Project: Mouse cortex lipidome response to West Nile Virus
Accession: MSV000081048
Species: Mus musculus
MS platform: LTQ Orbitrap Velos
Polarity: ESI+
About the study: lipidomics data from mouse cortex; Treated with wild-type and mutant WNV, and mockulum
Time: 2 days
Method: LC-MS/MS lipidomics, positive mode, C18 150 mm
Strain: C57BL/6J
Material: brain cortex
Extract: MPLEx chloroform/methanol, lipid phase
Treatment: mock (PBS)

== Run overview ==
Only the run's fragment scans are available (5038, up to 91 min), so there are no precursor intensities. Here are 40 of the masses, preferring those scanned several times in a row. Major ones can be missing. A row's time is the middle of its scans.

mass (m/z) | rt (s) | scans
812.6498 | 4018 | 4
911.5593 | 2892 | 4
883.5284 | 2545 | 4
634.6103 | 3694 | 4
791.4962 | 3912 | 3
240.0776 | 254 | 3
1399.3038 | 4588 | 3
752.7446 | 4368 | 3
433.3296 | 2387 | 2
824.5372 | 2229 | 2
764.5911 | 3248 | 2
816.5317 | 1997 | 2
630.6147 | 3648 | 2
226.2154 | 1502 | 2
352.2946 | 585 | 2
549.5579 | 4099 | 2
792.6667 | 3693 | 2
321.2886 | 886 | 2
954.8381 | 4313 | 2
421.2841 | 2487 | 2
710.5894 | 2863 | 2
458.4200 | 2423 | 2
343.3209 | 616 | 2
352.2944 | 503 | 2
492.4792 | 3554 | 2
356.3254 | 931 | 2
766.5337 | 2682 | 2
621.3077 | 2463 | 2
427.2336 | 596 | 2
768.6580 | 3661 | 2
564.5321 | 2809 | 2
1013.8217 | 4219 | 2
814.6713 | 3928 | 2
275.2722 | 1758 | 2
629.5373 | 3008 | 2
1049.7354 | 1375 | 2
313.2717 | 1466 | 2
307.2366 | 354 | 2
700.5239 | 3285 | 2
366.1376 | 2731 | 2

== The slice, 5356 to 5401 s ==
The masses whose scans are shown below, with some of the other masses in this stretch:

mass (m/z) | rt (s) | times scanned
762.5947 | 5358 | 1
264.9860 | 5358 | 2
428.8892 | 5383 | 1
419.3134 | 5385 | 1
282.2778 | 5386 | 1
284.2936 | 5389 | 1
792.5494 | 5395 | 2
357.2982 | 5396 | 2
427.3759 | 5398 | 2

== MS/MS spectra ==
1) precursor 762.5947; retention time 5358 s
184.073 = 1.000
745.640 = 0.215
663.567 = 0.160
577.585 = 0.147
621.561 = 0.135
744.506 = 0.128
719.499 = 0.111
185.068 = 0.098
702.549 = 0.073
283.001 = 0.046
Fragments are those of a phosphatidylcholine. Mass fits PC 34:0, C42H84NO8P, as [M+H]+. Only the total of carbons and double bonds is known.
Assigned peaks:
  184.073 C5H15NO4P+
  663.567 C38H80O6P+ loss of C4H5NO2

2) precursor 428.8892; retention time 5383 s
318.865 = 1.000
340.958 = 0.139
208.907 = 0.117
The ion is C9H16Cl6O4P+. This scan alone may not settle the call.

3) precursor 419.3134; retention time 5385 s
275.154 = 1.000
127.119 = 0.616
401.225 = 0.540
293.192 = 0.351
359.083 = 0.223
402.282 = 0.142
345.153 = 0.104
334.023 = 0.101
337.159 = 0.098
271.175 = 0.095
Tentative composition C26H43O4+. This scan alone may not settle the call. Much of the strong signal is not assigned to this ion.

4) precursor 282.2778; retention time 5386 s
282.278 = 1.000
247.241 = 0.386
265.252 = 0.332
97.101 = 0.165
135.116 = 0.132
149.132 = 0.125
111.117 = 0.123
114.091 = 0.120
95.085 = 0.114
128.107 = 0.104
A weak lead: FA 18:1 amide, C18H35NO, [M+H]+.
Assigned peaks:
  95.085 C7H11+ loss of C11H25NO
  97.101 C7H13+ loss of C11H23NO
  111.117 C8H15+ loss of C10H21NO
  114.091 C6H12NO+ loss of C12H24
  128.107 C7H14NO+ loss of C11H22
  135.116 C10H15+
  149.132 C11H17+
  247.241 C18H31+ loss of H2O + NH3
  265.252 C18H33O+ loss of NH3
  282.278 precursor

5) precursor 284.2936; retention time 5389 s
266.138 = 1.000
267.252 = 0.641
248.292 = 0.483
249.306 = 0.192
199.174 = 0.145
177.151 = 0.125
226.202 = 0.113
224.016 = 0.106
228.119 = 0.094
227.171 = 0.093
Tentative composition C18H38NO+.

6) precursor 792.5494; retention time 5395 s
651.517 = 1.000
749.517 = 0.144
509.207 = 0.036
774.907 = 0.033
The ion is C45H79NO8P+. This scan alone may not settle the call.

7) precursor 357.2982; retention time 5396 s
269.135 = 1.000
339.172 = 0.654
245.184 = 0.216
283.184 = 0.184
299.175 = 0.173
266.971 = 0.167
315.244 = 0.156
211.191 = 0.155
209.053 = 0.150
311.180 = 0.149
Tentative composition C21H41O4+. This scan alone may not settle the call. Much of the strong signal is not assigned to this ion.

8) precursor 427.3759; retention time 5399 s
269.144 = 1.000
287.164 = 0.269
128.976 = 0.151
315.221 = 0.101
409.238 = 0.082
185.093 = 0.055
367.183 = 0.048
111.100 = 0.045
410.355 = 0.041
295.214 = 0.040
The ion is C26H51O4+. This scan alone may not settle the call. Much of the strong signal is not assigned to this ion.

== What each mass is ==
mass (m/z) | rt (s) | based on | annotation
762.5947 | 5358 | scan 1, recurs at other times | PC 34:0, C42H84NO8P [M+H]+ (perhaps background, or a peak's tail)
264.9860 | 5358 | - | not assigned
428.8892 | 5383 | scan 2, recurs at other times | probably C9H16Cl6O4P+ (perhaps background, or a peak's tail)
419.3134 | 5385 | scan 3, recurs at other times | tentatively C26H43O4+ (the spectrum may be mixed) (perhaps background, or a peak's tail)
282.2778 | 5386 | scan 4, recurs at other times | tentatively FA 18:1 amide, C18H35NO [M+H]+, usually a lab contaminant (perhaps background, or a peak's tail)
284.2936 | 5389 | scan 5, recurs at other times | tentatively C18H38NO+ (perhaps background, or a peak's tail)
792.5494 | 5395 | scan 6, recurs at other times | probably C45H79NO8P+ (perhaps background, or a peak's tail)
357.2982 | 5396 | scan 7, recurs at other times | tentatively C21H41O4+ (the spectrum may be mixed) (perhaps background, or a peak's tail)
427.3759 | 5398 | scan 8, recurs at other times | probably C26H51O4+ (the spectrum may be mixed) (perhaps background, or a peak's tail)